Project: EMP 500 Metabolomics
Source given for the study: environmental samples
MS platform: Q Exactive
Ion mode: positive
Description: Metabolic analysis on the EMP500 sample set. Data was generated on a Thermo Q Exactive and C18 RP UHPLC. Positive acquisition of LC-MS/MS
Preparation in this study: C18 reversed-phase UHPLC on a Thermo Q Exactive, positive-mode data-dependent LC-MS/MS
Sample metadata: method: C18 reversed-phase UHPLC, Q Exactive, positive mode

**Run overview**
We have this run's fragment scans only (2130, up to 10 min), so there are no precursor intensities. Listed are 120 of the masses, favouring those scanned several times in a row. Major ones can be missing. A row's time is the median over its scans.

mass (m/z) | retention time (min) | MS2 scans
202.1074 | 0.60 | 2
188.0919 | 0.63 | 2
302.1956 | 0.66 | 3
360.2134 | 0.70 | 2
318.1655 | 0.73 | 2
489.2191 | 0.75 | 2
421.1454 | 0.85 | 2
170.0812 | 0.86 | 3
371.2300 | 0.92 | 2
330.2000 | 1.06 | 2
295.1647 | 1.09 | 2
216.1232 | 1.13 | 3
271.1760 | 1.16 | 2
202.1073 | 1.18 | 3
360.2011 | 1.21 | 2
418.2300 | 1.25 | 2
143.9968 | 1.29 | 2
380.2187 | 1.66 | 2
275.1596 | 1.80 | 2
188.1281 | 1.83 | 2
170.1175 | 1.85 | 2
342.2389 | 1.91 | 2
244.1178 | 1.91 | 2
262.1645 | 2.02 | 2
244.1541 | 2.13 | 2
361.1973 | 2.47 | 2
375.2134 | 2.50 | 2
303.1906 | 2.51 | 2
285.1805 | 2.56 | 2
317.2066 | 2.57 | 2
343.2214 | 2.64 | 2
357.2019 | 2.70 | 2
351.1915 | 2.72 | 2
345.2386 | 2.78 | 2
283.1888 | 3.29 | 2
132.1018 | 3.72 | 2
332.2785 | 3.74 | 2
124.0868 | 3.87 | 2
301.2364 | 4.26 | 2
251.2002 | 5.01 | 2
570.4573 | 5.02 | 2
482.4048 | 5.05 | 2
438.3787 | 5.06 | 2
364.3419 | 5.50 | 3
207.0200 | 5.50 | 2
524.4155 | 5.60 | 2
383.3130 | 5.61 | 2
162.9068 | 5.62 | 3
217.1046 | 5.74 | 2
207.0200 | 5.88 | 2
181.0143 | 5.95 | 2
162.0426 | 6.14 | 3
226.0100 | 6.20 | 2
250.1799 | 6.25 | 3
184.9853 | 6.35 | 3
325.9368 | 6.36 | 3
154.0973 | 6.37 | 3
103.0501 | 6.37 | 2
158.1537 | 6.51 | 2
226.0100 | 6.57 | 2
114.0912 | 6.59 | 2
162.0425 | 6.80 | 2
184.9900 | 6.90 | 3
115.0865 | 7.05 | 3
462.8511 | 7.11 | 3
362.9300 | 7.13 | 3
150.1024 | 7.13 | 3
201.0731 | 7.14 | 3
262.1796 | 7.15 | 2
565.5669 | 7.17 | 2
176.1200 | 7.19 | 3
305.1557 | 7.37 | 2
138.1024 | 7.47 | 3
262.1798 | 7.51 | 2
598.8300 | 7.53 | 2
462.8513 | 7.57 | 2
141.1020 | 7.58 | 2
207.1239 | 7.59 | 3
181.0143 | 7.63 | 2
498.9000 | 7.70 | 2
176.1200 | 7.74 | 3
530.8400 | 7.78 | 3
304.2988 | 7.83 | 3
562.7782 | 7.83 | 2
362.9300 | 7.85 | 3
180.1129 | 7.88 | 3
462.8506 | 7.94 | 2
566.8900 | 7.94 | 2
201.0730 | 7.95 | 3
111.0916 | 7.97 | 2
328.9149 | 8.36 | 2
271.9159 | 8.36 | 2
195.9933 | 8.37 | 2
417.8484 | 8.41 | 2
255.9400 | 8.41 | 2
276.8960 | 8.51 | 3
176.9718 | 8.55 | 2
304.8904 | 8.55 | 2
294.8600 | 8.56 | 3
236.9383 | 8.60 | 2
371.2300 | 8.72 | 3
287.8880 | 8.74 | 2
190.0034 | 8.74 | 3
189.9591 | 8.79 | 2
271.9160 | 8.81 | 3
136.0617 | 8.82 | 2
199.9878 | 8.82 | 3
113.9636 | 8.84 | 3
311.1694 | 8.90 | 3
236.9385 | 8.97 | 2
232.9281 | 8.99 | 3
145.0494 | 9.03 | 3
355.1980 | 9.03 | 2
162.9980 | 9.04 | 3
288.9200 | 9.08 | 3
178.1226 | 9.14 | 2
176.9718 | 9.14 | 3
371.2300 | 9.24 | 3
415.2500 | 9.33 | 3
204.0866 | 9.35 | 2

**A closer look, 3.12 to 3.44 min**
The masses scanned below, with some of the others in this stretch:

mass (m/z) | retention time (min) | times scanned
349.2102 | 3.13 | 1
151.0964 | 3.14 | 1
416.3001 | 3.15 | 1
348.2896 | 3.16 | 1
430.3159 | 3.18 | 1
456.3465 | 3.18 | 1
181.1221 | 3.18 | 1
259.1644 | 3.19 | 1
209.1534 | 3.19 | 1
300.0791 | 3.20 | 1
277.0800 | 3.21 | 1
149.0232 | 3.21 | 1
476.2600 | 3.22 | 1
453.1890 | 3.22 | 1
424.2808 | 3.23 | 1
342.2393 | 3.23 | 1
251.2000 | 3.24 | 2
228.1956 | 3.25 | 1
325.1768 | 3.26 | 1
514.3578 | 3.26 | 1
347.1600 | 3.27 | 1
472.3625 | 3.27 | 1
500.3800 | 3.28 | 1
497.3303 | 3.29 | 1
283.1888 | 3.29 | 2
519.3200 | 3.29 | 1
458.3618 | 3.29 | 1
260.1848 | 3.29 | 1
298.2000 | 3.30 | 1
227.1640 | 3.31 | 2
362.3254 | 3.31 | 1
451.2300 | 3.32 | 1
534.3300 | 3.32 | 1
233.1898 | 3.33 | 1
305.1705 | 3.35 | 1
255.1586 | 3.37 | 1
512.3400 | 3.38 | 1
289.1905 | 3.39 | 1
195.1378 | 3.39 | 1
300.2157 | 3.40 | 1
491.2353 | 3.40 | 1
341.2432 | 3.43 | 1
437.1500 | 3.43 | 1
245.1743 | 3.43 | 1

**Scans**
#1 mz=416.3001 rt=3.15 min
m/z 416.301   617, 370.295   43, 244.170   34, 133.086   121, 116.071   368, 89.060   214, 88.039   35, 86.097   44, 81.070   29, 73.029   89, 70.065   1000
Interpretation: C22H42NO6+; most likely C22H41NO6 as [M+H]+. No structure assigned. Estimated probability 0.71.
Peak formulas, by exact mass: 70.065: C4H8N+ | 73.029: C3H5O2+ | 86.097: C5H12N+ | 116.071: C5H10NO2+ | 370.295: C21H40NO4+ loss of CH2O2 | 416.301: precursor

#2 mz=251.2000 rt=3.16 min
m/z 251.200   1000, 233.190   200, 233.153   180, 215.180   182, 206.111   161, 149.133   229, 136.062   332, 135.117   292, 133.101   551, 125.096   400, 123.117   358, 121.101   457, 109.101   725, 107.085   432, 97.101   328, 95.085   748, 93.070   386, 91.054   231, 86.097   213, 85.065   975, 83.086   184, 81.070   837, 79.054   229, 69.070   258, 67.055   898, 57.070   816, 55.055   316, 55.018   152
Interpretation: Neutral losses: H2O to 233.190, 2 H2O to 215.180. Low-mass fragments fit 149.133 C11H17+, 135.117 C10H15+, 133.101 C10H13+, 125.096 C8H13O+, 123.117 C9H15+, 121.101 C9H13+, 109.101 C8H13+, 107.085 C8H11+, 97.101 C7H13+, 95.085 C7H11+, 93.070 C7H9+, 91.054 C7H7+, 86.097 C5H12N+, 85.065 C5H9O+, 83.086 C6H11+, 81.070 C6H9+, 79.054 C6H7+, 69.070 C5H9+, 67.055 C5H7+, 57.070 C4H9+, 55.055 C4H7+, 55.018 C3H3O+. No confident formula. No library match.

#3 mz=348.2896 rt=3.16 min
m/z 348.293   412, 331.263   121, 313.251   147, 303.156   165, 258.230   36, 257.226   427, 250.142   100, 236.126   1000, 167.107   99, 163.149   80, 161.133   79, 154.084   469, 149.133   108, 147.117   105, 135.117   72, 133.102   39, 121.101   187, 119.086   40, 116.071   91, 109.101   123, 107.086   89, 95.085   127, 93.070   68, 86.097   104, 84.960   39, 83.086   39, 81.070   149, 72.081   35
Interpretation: Composition C22H38NO2+; not identified further.

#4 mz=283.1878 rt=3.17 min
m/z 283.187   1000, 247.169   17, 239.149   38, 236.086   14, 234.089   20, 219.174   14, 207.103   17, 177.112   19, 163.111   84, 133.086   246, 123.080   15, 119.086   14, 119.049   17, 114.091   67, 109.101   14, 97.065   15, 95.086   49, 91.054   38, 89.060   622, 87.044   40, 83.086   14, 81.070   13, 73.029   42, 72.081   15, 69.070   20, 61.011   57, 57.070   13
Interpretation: Tentative composition C14H28NaO4+. This scan alone may not settle the call. Estimated probability 0.80.
Peak formulas, by exact mass: 73.029: C3H5O2+ | 87.044: C4H7O2+ | 91.054: C7H7+ | 95.086: C7H11+ | 163.111: C11H15O+ | 283.187: precursor

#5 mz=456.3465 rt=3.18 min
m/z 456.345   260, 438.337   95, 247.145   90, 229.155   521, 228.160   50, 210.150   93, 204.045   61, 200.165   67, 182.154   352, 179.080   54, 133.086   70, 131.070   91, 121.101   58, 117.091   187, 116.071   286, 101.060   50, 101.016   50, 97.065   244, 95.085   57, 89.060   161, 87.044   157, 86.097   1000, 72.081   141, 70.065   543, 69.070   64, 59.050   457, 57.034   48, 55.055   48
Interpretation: Tentative composition C29H46NO3+. Estimated probability 0.86.
Peak formulas, by exact mass: 55.055: C4H7+ | 57.034: C3H5O+ | 59.050: C3H7O+ | 69.070: C5H9+ | 70.065: C4H8N+ | 72.081: C4H10N+ | 86.097: C5H12N+ | 87.044: C4H7O2+ | 95.085: C7H11+ | 97.065: C6H9O+ | 101.060: C5H9O2+ | 116.071: C5H10NO2+ | 117.091: C6H13O2+ | 121.101: C9H13+ | 131.070: C6H11O3+ | 182.154: C11H20NO+ | 200.165: C11H22NO2+ | 210.150: C12H20NO2+ | 228.160: C12H22NO3+ | 438.337: C29H44NO2+ loss of H2O | 456.345: precursor
Structure candidates for C29H45NO3 [M+H]+, most likely first: 0.25 Ecalcidene, C=C1C(=CC=C2CCCC3(C)C2CCC3C(C)CCC(=O)N2CCCCC2)CC(O)CC1O | 0.75 none of these

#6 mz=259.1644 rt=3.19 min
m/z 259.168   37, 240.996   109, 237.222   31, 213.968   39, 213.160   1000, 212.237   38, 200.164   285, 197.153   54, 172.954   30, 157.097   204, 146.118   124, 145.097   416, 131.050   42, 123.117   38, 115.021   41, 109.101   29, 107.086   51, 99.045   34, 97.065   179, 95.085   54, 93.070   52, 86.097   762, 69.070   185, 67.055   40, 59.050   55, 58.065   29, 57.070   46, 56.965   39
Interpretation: Tentatively CC(C)CC(=NO)C(=O)NC(CC(C)C)C(=O)O or a related isomer (C12H22N2O4, [M+H]+). Estimated probability 0.55. Class: Carboxylic acids and derivatives.
Peak formulas, by exact mass: 57.070: C4H9+ | 59.050: C3H7O+ | 69.070: C5H9+ | 86.097: C5H12N+ | 93.070: C7H9+ | 95.085: C7H11+ | 97.065: C6H9O+ | 107.086: C8H11+ | 131.050: C9H7O+ | 145.097: C6H13N2O2+ | 146.118: C7H16NO2+ | 157.097: C7H13N2O2+ | 200.164: C11H22NO2+ loss of CHNO2 | 213.160: C11H21N2O2+ loss of CH2O2 | 259.168: precursor

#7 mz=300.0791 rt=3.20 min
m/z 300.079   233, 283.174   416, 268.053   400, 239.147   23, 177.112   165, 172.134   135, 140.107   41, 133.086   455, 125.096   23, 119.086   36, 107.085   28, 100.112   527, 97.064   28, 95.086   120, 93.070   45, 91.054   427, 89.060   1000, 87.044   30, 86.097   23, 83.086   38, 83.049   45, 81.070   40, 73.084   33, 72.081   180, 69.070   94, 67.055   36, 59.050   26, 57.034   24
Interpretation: Neutral losses: CH4O to 268.053. Low-mass fragments fit 95.086 C7H11+, 91.054 C7H7+, 89.060 C4H9O2+, 72.081 C4H10N+, 69.070 C5H9+. No confident formula. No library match.

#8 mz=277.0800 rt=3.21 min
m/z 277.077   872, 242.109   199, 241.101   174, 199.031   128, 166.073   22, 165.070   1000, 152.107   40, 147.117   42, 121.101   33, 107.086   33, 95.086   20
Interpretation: Tentative composition C19H14Cl+. Estimated probability 0.79.
Peak formulas, by exact mass: 165.070: C13H9+ | 199.031: C13H8Cl+ loss of C6H6 | 241.101: C19H13+ loss of HCl | 242.109: C19H14+• | 277.077: precursor

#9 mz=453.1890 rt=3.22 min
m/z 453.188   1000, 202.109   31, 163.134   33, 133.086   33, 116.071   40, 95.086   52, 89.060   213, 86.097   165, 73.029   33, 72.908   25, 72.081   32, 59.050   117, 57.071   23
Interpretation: Low-mass fragments fit 116.071 C5H10NO2+, 95.086 C7H11+, 89.060 C4H9O2+, 86.097 C5H12N+, 73.029 C3H5O2+, 72.081 C4H10N+, 59.050 C3H7O+, 57.071 C4H9+. Candidate ion formulas, none certain: C18H33N2O9S+ 0.12. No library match.

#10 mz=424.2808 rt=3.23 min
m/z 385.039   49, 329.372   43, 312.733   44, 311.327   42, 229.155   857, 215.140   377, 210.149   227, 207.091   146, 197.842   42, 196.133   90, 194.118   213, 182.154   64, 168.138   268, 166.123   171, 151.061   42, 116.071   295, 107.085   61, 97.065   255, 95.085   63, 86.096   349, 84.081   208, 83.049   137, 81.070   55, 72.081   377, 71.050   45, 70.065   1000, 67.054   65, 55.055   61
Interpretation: C22H38N3O5+; most likely C22H37N3O5 as [M+H]+. No structure assigned. Estimated probability 0.78.
Peak formulas, by exact mass: 55.055: C4H7+ | 67.054: C5H7+ | 70.065: C4H8N+ | 71.050: C4H7O+ | 72.081: C4H10N+ | 81.070: C6H9+ | 83.049: C5H7O+ | 84.081: C5H10N+ | 86.096: C5H12N+ | 95.085: C7H11+ | 97.065: C6H9O+ | 107.085: C8H11+ | 116.071: C5H10NO2+ | 166.123: C10H16NO+ | 168.138: C10H18NO+ | 182.154: C11H20NO+ | 194.118: C11H16NO2+ | 196.133: C11H18NO2+ | 207.091: C14H11N2+ | 210.149: C12H20NO2+ | 215.140: C10H19N2O3+ | 229.155: C11H21N2O3+
Structure candidates for C22H37N3O5 [M+H]+, most likely first: 0.11 CCCC=CC(=O)NC(C(=O)N1CCCC1C(=O)NC(C(=O)O)C(C)CC)C(C)C (in silico) | 0.05 CCC=CC(=O)NC(C(=O)NC(C(=O)N1CCCC1C(=O)O)C(C)CC)C(C)CC (in silico) | 0.84 none of these

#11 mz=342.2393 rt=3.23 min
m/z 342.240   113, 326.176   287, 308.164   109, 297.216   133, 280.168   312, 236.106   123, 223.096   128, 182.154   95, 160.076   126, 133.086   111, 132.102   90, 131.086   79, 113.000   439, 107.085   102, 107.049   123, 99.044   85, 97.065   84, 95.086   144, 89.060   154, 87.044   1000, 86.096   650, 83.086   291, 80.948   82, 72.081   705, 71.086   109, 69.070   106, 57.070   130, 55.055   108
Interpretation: Tentative composition C20H33NNaO2+. Another ion of the same compound would help confirm this. Estimated probability 0.70.
Peak formulas, by exact mass: 55.055: C4H7+ | 57.070: C4H9+ | 69.070: C5H9+ | 71.086: C5H11+ | 72.081: C4H10N+ | 83.086: C6H11+ | 86.096: C5H12N+ | 87.044: C4H7O2+ | 95.086: C7H11+ | 97.065: C6H9O+ | 99.044: C5H7O2+ | 107.049: C7H7O+ | 107.085: C8H11+ | 131.086: C10H11+ | 132.102: C6H14NO2+ | 160.076: C10H10NO+ | 182.154: C11H20NO+ | 342.240: precursor

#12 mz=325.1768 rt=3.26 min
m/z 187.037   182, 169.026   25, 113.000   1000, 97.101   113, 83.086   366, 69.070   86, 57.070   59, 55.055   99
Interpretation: Tentative composition C19H26NaO3+. Another ion of the same compound would help confirm this. Estimated probability 0.84.
Peak formulas, by exact mass: 55.055: C4H7+ | 57.070: C4H9+ | 69.070: C5H9+ | 83.086: C6H11+ | 97.101: C7H13+ | 187.037: C9H8NaO3+

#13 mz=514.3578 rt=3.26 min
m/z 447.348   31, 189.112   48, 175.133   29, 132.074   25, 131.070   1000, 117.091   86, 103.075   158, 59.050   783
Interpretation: C24H52NO10+; most likely C24H48O10 as [M+NH4]+. No structure assigned. Estimated probability 0.98.
Peak formulas, by exact mass: 59.050: C3H7O+ | 103.075: C5H11O2+ | 117.091: C6H13O2+ | 131.070: C6H11O3+ | 189.112: C9H17O4+
Structure candidates for C24H48O10 [M+NH4]+, most likely first: 0.16 CC(O)COC(C)COC(C)COC(C)COC(C)COC(C)COC(C)COC(C)C(=O)O (in silico) | 0.08 CC(O)COC(C)COC(C)COC(C)C(=O)OC(C)COC(C)COC(C)COC(C)CO | 0.04 CC(O)COC(C)COC(C)COC(C)COC(C)COC(C)COC(C)COCCC(=O)O | 0.72 none of these

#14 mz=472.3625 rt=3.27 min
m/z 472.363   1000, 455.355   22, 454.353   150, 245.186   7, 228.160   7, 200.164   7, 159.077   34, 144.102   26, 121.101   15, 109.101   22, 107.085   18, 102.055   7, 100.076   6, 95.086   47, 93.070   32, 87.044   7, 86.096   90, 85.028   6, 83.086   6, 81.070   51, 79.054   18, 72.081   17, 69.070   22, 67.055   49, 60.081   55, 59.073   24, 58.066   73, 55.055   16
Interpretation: Level 4: C26H49NO6 | [M+H]+.
Peak formulas, by exact mass: 55.055: C4H7+ | 58.066: C3H8N+ | 60.081: C3H10N+ | 67.055: C5H7+ | 69.070: C5H9+ | 72.081: C4H10N+ | 79.054: C6H7+ | 81.070: C6H9+ | 85.028: C4H5O2+ | 86.096: C5H12N+ | 87.044: C4H7O2+ | 93.070: C7H9+ | 95.086: C7H11+ | 100.076: C5H10NO+ | 102.055: C4H8NO2+ | 107.085: C8H11+ | 109.101: C8H13+ | 121.101: C9H13+ | 144.102: C7H14NO2+ | 200.164: C11H22NO2+ | 228.160: C12H22NO3+ | 454.353: C26H48NO5+ loss of H2O | 472.363: precursor

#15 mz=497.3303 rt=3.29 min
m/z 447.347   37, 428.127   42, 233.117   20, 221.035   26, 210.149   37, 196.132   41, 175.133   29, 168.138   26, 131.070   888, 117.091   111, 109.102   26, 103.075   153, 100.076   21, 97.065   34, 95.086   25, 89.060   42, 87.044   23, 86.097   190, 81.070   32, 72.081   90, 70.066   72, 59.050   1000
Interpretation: Comes out with scan 13, and together they fit one molecule, C24H48O10, as [M+NH4]+ there and [M+H]+ here. From this scan alone: Low-mass fragments fit 86.097 C5H12N+, 72.081 C4H10N+, 70.066 C4H8N+, 59.050 C3H7O+. No confident formula. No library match.

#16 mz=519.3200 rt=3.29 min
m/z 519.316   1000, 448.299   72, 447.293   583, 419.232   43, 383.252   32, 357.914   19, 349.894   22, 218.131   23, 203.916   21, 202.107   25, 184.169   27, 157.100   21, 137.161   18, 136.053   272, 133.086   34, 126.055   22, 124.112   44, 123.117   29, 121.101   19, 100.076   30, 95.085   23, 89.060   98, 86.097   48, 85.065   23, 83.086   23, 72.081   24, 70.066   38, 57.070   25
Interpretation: Low-mass fragments fit 124.112 C8H14N+, 123.117 C9H15+, 100.076 C5H10NO+, 89.060 C4H9O2+, 86.097 C5H12N+, 70.066 C4H8N+. No confident formula. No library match.

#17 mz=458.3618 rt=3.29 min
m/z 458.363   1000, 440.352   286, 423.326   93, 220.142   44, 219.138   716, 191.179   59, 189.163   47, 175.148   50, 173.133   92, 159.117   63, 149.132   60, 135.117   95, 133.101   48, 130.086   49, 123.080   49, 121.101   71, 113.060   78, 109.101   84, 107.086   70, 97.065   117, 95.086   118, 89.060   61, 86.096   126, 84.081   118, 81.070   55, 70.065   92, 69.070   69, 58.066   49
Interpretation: Composition C29H48NO3+; not identified further. Estimated probability 1.00.
Peak formulas, by exact mass: 69.070: C5H9+ | 81.070: C6H9+ | 95.086: C7H11+ | 97.065: C6H9O+ | 107.086: C8H11+ | 109.101: C8H13+ | 113.060: C6H9O2+ | 121.101: C9H13+ | 123.080: C8H11O+ | 133.101: C10H13+ | 135.117: C10H15+ | 149.132: C11H17+ | 159.117: C12H15+ | 173.133: C13H17+ | 175.148: C13H19+ | 189.163: C14H21+ | 191.179: C14H23+ | 219.138: C14H19O2+ | 423.326: C29H43O2+ loss of H2O + NH3 | 440.352: C29H46NO2+ loss of H2O | 458.363: precursor

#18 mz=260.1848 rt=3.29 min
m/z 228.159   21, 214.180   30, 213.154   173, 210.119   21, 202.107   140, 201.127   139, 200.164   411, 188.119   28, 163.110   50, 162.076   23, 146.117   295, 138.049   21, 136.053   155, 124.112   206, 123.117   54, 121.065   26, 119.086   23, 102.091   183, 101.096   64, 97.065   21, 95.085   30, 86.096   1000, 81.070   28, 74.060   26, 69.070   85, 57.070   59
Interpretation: Composition C13H26NO4+; not identified further. Estimated probability 0.99. Class: Carboxylic acids and derivatives.
Peak formulas, by exact mass: 57.070: C4H9+ | 69.070: C5H9+ | 86.096: C5H12N+ | 101.096: C6H13O+ | 102.091: C5H12NO+ | 123.117: C9H15+ | 124.112: C8H14N+ | 136.053: C8H8O2+• | 146.117: C7H16NO2+ | 200.164: C11H22NO2+ loss of C2H4O2 | 202.107: C9H16NO4+ loss of C4H10

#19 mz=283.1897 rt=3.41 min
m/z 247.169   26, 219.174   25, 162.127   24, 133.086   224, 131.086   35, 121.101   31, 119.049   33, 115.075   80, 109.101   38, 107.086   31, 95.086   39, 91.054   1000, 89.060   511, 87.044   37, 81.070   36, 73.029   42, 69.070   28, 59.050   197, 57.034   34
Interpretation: C16H27O4+; most likely C16H26O4 as [M+H]+. No structure assigned. This scan alone may not settle the call. Estimated probability 0.85.
Peak formulas, by exact mass: 59.050: C3H7O+ | 73.029: C3H5O2+ | 91.054: C7H7+ | 115.075: C6H11O2+

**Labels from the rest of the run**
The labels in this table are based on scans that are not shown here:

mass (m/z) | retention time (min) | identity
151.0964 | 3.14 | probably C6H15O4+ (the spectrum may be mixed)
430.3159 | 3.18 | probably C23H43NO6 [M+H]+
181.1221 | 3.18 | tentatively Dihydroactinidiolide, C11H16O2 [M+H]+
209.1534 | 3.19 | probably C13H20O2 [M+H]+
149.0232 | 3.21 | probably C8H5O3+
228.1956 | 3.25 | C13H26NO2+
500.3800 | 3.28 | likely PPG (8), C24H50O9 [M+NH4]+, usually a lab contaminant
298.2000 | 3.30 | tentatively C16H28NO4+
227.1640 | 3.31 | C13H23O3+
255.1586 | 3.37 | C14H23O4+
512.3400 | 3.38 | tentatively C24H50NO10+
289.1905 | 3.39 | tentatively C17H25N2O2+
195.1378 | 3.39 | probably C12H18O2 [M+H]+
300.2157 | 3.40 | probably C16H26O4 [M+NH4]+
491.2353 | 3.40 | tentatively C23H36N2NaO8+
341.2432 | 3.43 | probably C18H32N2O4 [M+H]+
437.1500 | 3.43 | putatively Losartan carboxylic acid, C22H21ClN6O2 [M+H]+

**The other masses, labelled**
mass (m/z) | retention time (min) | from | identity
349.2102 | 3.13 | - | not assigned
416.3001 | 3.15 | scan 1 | probably C22H41NO6 [M+H]+
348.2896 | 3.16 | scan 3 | probably C22H38NO2+
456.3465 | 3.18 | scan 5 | tentatively C29H46NO3+
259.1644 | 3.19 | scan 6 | tentatively CC(C)CC(=NO)C(=O)NC(CC(C)C)C(=O)O or an isomer, C12H22N2O4 [M+H]+
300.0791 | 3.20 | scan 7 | not assigned
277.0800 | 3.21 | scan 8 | tentatively C19H14Cl+
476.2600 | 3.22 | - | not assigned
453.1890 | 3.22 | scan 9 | not assigned
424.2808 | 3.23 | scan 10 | probably C22H37N3O5 [M+H]+
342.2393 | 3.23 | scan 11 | tentatively C20H33NNaO2+
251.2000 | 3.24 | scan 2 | not assigned
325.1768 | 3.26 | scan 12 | tentatively C19H26NaO3+
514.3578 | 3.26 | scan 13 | probably C24H48O10 [M+NH4]+
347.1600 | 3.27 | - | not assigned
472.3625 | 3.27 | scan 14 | probably C26H49NO6 [M+H]+
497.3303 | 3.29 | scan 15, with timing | probably [M+H]+ of the molecule that gives 514.3578 (C24H48O10)
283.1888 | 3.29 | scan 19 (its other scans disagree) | probably C16H26O4 [M+H]+
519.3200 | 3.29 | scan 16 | not assigned
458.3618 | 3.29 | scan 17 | C29H48NO3+
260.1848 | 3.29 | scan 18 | C13H26NO4+
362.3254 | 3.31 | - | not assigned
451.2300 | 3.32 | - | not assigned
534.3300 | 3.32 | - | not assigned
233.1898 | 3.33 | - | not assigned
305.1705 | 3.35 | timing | probably [M+Na]+ of the molecule that gives 283.1888 (C16H26O4)
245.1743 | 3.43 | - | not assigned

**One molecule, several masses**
- At 3.26 min, 2 masses probably come from one molecule, C24H48O10: 514.3578 [M+NH4]+ and 497.3303 [M+H]+.
- At 3.29 min, 2 masses probably come from one molecule, C16H26O4: 283.1888 [M+H]+ and 305.1705 [M+Na]+.